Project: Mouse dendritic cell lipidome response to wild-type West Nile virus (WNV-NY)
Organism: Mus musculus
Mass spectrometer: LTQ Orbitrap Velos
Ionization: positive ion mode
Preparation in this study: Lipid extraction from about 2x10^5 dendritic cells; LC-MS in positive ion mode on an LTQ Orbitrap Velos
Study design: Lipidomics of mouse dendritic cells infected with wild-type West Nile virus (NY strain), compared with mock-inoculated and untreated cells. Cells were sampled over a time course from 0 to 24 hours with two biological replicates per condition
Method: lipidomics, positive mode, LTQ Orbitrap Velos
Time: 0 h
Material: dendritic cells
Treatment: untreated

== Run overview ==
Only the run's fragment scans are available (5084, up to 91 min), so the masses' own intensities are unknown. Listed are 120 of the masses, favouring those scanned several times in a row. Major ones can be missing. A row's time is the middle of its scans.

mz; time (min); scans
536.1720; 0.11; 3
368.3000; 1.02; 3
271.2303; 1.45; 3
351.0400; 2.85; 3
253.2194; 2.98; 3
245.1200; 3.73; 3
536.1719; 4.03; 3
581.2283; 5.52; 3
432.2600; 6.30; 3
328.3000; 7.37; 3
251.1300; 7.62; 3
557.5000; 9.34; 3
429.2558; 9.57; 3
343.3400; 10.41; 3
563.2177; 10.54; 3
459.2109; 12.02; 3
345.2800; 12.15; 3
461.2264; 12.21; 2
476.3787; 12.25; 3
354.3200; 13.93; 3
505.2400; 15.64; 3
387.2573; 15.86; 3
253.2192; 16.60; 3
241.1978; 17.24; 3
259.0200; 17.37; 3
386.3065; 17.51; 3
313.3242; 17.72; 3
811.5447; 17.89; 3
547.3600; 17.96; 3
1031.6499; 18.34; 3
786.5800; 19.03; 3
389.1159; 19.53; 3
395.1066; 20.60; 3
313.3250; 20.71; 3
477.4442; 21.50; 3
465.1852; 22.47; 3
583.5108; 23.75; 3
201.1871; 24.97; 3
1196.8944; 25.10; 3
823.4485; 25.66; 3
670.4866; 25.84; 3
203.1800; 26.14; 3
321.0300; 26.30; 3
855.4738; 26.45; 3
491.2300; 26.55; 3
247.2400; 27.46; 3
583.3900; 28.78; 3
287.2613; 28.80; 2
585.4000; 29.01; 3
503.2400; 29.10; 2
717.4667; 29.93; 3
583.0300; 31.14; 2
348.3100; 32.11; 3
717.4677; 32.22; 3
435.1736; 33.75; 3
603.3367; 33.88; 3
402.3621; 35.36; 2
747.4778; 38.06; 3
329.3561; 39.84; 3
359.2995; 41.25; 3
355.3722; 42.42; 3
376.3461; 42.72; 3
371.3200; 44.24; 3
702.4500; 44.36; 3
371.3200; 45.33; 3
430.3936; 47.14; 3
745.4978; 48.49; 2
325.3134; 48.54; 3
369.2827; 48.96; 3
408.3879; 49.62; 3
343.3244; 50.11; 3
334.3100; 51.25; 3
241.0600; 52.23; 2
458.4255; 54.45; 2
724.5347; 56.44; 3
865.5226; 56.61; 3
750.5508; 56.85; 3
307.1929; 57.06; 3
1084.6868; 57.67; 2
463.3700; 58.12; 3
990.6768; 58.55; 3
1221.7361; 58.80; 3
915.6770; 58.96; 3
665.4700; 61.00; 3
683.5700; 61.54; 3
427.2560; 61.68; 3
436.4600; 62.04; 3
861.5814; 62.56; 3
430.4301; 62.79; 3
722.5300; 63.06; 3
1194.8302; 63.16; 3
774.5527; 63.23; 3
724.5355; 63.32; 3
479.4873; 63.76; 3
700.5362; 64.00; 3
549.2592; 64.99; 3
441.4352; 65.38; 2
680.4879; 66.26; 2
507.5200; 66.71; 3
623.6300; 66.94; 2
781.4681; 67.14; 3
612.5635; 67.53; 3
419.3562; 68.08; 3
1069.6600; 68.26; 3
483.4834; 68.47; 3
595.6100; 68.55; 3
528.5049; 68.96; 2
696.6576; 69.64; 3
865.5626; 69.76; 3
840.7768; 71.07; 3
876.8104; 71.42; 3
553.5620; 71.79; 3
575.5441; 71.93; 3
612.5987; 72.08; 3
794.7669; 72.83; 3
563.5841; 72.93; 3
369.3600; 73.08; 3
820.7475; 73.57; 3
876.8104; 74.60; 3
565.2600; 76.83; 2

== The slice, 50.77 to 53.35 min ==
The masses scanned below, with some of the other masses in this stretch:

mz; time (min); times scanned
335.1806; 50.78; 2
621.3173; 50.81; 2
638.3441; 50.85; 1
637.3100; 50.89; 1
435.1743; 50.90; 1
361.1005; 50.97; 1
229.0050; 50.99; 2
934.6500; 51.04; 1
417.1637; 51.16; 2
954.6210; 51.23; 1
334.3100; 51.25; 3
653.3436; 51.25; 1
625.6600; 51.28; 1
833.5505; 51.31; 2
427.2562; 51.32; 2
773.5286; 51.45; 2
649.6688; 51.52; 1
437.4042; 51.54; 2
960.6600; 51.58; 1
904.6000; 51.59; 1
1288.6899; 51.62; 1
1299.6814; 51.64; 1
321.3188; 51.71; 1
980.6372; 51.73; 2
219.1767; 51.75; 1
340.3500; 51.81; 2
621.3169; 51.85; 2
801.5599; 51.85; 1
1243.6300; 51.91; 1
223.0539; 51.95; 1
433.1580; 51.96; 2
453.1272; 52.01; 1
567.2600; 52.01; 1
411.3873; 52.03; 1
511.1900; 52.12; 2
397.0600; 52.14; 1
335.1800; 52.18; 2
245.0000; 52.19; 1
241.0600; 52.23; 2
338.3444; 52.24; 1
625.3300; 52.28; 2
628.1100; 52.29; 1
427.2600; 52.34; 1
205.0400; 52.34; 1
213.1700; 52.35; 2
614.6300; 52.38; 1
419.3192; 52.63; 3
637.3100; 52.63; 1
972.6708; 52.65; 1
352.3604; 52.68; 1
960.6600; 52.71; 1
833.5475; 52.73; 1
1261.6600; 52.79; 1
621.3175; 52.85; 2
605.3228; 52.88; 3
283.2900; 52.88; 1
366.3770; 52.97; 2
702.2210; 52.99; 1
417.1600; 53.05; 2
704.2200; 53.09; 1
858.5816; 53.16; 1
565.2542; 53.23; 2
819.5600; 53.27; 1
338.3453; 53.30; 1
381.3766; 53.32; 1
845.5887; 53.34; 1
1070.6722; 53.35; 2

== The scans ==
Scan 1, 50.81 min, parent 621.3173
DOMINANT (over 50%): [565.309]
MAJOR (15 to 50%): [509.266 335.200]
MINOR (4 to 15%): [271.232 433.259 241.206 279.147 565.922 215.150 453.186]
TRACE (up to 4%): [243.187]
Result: Ion formula C33H51O7P2+; adduct and structure open. This scan alone may not settle the call.

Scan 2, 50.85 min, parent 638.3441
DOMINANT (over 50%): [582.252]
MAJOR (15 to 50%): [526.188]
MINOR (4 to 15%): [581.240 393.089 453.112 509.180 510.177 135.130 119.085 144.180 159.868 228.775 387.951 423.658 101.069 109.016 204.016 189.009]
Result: Ion formula probably C33H54NO7P2+. This ion alone may not settle the call. Much of the strong signal is not assigned to this ion.

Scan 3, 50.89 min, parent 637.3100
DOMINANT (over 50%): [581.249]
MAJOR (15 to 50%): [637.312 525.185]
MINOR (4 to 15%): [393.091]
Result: Candidate ion formulas, none certain: C29H49O15+, score 0.32. Mass differences fit C4H8 to 581.249.

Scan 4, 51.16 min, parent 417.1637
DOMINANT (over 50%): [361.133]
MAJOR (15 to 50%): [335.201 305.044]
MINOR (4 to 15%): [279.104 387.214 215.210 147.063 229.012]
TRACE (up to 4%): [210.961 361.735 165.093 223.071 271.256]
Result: Tentatively CC(C)(C)c1ccc(OP2OCC3(COP(O)OC3)CO2)c(C(C)(C)C)c1 (C19H30O6P2, [M+H]+). This scan alone may not settle the call.
Ranked candidates for C19H30O6P2 [M+H]+:
- 52% CC(C)(C)c1ccc(OP2OCC3(COP(O)OC3)CO2)c(C(C)(C)C)c1
- 48% not listed
Peaks:
- 361.133 C16H27O5P2+ (C3H4O lost)

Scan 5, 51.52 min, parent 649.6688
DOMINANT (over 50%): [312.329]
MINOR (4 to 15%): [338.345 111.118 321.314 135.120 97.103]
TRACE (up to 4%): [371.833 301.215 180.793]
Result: Ion formula probably C42H85N2O2+.
Peaks:
- 97.103 C7H13+
- 111.118 C8H15+
- 135.120 C10H15+
- 312.329 C20H42NO+
- 338.345 C22H44NO+

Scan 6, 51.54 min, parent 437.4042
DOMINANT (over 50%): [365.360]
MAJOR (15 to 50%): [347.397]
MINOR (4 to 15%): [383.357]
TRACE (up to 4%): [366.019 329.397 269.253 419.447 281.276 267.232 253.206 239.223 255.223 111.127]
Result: Ion formula probably C28H53O3+. This scan alone may not settle the call. Much of the strong signal is not assigned to this ion.

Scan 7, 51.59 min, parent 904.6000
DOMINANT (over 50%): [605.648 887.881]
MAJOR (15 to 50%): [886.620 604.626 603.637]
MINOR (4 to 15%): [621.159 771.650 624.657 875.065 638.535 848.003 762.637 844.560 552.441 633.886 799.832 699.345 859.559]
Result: Ion formula probably C47H87NO13P+.
Peaks:
- 552.441 C29H63NO6P+
- 638.535 C38H73NO4P+
- 762.637 C46H84NO7+
- 771.650 C45H87O9+

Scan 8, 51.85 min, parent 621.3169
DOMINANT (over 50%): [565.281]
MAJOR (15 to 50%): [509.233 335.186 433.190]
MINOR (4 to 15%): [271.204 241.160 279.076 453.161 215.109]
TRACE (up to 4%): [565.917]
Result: Ion formula C33H51O7P2+; adduct and structure open. This scan alone may not settle the call.

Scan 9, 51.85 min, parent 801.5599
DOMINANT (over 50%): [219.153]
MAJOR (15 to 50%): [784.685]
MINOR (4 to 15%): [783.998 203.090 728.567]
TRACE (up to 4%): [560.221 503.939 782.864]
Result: Ion formula probably C48H73N4O6+. This ion alone may not settle the call.
Peaks:
- 219.153 C13H19N2O+

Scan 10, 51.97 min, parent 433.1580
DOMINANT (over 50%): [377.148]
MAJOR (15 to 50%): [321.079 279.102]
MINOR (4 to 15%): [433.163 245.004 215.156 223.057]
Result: Candidate ion formulas, none certain: C20H25N4O5S+, score 0.22.

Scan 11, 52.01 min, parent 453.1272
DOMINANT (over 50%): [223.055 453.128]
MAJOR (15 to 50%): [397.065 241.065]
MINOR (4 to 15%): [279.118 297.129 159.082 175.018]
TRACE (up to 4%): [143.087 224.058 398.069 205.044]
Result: Candidate ion formulas, none certain: C22H21N4O5S+, score 0.12. Mass differences fit C4H8 to 397.065.

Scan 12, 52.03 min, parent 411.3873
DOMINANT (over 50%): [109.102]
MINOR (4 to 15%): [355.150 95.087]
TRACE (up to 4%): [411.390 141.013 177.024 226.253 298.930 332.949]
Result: Ion formula probably C26H51O3+.
Ranked candidates for C26H50O3 [M+H]+:
- 20% 4-(oxolan-2-yl)butan-2-yl octadecanoate, CCCCCCCCCCCCCCCCCC(=O)OC(C)CCC1CCCO1
- 8% 6-(oxiran-2-yl)hexyl octadecanoate, CCCCCCCCCCCCCCCCCC(=O)OCCCCCCC1CO1
- 7% octyl (Z,12R)-12-hydroxyoctadec-9-enoate, CCCCCCCCOC(=O)CCCCCCCC=CCC(O)CCCCCC
- 65% not listed
Peaks:
- 95.087 C7H11+
- 109.102 C8H13+
- 411.390 C26H51O3+ precursor

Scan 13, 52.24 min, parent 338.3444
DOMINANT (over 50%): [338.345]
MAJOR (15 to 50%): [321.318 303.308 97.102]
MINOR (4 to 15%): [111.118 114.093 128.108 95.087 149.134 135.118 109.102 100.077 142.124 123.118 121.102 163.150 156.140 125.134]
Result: A weak lead: FA 22:1 amide, C22H43NO, [M+H]+.
Peaks:
- 95.087 C7H11+
- 97.102 C7H13+
- 100.077 C5H10NO+
- 109.102 C8H13+
- 111.118 C8H15+
- 114.093 C6H12NO+
- 121.102 C9H13+
- 123.118 C9H15+
- 125.134 C9H17+
- 128.108 C7H14NO+
- 135.118 C10H15+
- 142.124 C8H16NO+
- 149.134 C11H17+
- 156.140 C9H18NO+
- 163.150 C12H19+
- 303.308 C22H39+ (H2O + NH3 lost)
- 321.318 C22H41O+ (NH3 lost)
- 338.345 C22H44NO+ precursor

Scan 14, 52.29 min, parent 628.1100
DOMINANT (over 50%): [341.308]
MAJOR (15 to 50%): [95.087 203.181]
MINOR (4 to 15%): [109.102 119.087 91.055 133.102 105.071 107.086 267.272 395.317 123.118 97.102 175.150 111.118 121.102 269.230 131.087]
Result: Small ions: 111.118 C8H15+, 97.102 C7H13+.

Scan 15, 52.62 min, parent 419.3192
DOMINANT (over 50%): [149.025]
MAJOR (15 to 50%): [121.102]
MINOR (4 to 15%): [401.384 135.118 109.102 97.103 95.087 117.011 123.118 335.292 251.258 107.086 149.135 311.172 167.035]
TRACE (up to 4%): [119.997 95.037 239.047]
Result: Ion formula probably C26H43O4+. Class: Benzene and substituted derivatives.
Peaks:
- 95.087 C7H11+
- 97.103 C7H13+
- 107.086 C8H11+
- 109.102 C8H13+
- 121.102 C9H13+
- 123.118 C9H15+
- 135.118 C10H15+
- 149.025 C8H5O3+
- 149.135 C11H17+
- 167.035 C8H7O4+

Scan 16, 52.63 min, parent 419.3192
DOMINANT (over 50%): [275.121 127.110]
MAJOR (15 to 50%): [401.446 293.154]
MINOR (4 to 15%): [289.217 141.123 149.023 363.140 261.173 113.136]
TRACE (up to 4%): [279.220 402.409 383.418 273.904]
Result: Ion formula probably C26H43O4+. This scan alone may not settle the call. Much of the strong signal is not assigned to this ion.

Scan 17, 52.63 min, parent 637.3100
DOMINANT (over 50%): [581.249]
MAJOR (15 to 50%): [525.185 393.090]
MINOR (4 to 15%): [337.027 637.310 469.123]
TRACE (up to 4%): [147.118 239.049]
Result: Candidate ion formulas, none certain: C29H49O15+, score 0.42. Mass differences fit C4H8 to 581.249.

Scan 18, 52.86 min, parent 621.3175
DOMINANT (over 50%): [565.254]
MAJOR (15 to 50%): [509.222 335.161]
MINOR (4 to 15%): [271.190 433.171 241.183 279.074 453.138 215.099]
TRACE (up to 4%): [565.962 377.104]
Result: Ion C33H51O7P2+, likely [M+H]+ of C33H50O7P2; structure open. Class: Benzene and substituted derivatives. This scan alone may not settle the call.
Ranked candidates for C33H50O7P2 [M+H]+:
- 29% CC(C)(C)c1ccc(OP2OCC3(CO2)COP(=O)(Oc2ccc(C(C)(C)C)cc2C(C)(C)C)OC3)c(C(C)(C)C)c1
- 3% CC(C)(C)c1ccc(OP2(=O)OCC3(CO2)COP(=O)(c2ccc(C(C)(C)C)cc2C(C)(C)C)OC3)c(C(C)(C)C)c1 (in silico)
- 68% not listed
Peaks:
- 241.183 C14H25O3+
- 433.171 C23H31O4P2+
- 509.222 C26H39O6P2+
- 565.254 C29H43O7P2+ (C4H8 lost)

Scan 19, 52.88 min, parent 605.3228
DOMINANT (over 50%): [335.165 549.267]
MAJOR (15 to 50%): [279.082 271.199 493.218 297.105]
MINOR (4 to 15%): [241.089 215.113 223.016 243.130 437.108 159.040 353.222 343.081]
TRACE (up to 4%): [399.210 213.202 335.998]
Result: Ion formula C33H51O6P2+; adduct and structure open. This scan alone may not settle the call.

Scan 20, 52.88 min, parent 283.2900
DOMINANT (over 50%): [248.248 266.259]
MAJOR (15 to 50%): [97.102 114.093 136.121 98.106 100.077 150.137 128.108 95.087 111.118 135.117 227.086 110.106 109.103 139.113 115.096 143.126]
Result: No confident match or formula.

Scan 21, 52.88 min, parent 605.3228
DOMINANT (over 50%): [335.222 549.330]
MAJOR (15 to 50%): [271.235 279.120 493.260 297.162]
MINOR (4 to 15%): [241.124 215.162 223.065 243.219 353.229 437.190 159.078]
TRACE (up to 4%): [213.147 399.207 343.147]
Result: Ion formula C33H51O6P2+; adduct and structure open. This scan alone may not settle the call.

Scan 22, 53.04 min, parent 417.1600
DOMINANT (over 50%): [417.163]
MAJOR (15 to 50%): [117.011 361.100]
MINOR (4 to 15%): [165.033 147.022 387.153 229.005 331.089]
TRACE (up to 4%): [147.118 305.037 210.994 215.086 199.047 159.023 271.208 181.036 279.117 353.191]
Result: Ion C19H31O6P2+, likely [M+H]+ of C19H30O6P2; structure open. This scan alone may not settle the call.
Ranked candidates for C19H30O6P2 [M+H]+:
- 40% CC(C)(C)c1ccc(OP2OCC3(COP(O)OC3)CO2)c(C(C)(C)C)c1
- 60% not listed
Peaks:
- 147.022 C5H8O3P+
- 147.118 C11H15+
- 210.994 C5H9O5P2+
- 305.037 C11H15O6P2+
- 331.089 C14H21O5P2+ (C5H10O lost)
- 361.100 C15H23O6P2+ (C4H8 lost)
- 387.153 C18H29O5P2+ (CH2O lost)
- 417.163 C19H31O6P2+ precursor

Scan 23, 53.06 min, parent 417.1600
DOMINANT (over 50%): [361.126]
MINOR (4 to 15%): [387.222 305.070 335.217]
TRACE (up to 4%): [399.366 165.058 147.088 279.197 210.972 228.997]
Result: Ion formula probably C19H31O6P2+. This scan alone may not settle the call. Much of the strong signal is not assigned to this ion.

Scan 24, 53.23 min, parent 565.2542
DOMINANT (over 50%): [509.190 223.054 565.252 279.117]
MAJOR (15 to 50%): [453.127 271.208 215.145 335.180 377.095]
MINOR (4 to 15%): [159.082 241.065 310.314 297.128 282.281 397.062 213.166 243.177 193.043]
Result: Ion formula probably C29H43O7P2+.
Peaks:
- 159.082 C11H11O+
- 213.166 C16H21+
- 215.145 C15H19O+
- 243.177 C17H23O+
- 271.208 C19H27O+
- 377.095 C15H23O7P2+
- 397.062 C17H19O7P2+
- 453.127 C21H27O7P2+
- 509.190 C25H35O7P2+ (C4H8 lost)
- 565.252 C29H43O7P2+ precursor

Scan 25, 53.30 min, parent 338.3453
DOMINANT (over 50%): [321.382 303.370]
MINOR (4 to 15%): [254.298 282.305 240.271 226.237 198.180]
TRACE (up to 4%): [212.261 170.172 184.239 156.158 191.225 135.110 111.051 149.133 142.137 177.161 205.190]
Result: Ion formula probably C22H44NO+. This scan alone may not settle the call. Much of the strong signal is not assigned to this ion.

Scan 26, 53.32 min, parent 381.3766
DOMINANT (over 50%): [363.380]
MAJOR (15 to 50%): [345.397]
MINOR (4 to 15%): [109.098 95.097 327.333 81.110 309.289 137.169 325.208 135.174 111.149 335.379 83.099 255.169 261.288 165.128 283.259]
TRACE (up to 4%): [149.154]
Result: Ion formula probably C25H49O2+. This scan alone may not settle the call. Much of the strong signal is not assigned to this ion.

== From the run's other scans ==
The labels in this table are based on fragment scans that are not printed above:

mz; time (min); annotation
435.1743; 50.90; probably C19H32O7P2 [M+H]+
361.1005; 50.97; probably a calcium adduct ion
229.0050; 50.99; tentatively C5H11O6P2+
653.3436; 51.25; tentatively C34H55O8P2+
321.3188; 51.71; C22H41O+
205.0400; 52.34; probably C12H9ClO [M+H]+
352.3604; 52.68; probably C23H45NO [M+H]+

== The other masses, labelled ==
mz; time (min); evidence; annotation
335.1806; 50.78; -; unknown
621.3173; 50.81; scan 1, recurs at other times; probably C33H51O7P2+ (perhaps background, or a peak's tail)
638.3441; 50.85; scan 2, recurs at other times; tentatively C33H54NO7P2+ (the spectrum may be mixed) (perhaps background, or a peak's tail)
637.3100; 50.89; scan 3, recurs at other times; unknown (perhaps background, or a peak's tail)
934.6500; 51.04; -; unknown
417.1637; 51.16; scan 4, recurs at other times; tentatively CC(C)(C)c1ccc(OP2OCC3(COP(O)OC3)CO2)c(C(C)(C)C)c1, C19H30O6P2 [M+H]+, usually a lab contaminant (perhaps background, or a peak's tail)
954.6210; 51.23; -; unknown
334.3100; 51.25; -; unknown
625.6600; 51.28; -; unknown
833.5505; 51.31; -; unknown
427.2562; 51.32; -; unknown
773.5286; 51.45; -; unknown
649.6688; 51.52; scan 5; tentatively C42H85N2O2+
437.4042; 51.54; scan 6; tentatively C28H53O3+ (the spectrum may be mixed)
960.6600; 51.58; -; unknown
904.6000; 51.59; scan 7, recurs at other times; tentatively C47H87NO13P+ (perhaps background, or a peak's tail)
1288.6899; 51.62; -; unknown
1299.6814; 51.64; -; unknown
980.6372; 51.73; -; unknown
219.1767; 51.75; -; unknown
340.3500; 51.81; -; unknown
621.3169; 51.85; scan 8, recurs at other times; probably C33H51O7P2+ (perhaps background, or a peak's tail)
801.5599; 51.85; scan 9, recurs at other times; tentatively C48H73N4O6+ (perhaps background, or a peak's tail)
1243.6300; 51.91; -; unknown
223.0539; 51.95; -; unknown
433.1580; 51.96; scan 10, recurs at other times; unknown (perhaps background, or a peak's tail)
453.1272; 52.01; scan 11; unknown
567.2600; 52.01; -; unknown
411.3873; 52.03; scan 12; tentatively C26H51O3+
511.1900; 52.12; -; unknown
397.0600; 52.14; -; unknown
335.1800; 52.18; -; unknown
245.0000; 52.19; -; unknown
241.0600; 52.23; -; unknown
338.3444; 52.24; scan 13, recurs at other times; tentatively FA 22:1 amide, C22H43NO [M+H]+, usually a lab contaminant (perhaps background, or a peak's tail)
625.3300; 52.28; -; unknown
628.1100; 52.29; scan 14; unknown
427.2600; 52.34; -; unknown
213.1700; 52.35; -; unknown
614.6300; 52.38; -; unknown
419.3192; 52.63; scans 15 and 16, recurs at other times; tentatively C26H43O4+ (perhaps background, or a peak's tail)
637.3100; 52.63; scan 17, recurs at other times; unknown (perhaps background, or a peak's tail)
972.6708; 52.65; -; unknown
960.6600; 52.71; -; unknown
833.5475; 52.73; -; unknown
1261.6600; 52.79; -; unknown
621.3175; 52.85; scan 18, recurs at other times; probably C33H50O7P2 [M+H]+ (perhaps background, or a peak's tail)
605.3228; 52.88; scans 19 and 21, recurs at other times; probably C33H51O6P2+ (perhaps background, or a peak's tail)
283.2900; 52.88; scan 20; unknown
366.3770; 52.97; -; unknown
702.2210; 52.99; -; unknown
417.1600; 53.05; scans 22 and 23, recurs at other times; probably C19H30O6P2 [M+H]+ (perhaps background, or a peak's tail)
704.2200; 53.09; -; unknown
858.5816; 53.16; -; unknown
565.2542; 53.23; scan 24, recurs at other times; tentatively C29H43O7P2+ (perhaps background, or a peak's tail)
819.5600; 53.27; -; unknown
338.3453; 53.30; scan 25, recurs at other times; tentatively C22H44NO+ (the spectrum may be mixed) (perhaps background, or a peak's tail)
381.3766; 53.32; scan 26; tentatively C25H49O2+ (the spectrum may be mixed)
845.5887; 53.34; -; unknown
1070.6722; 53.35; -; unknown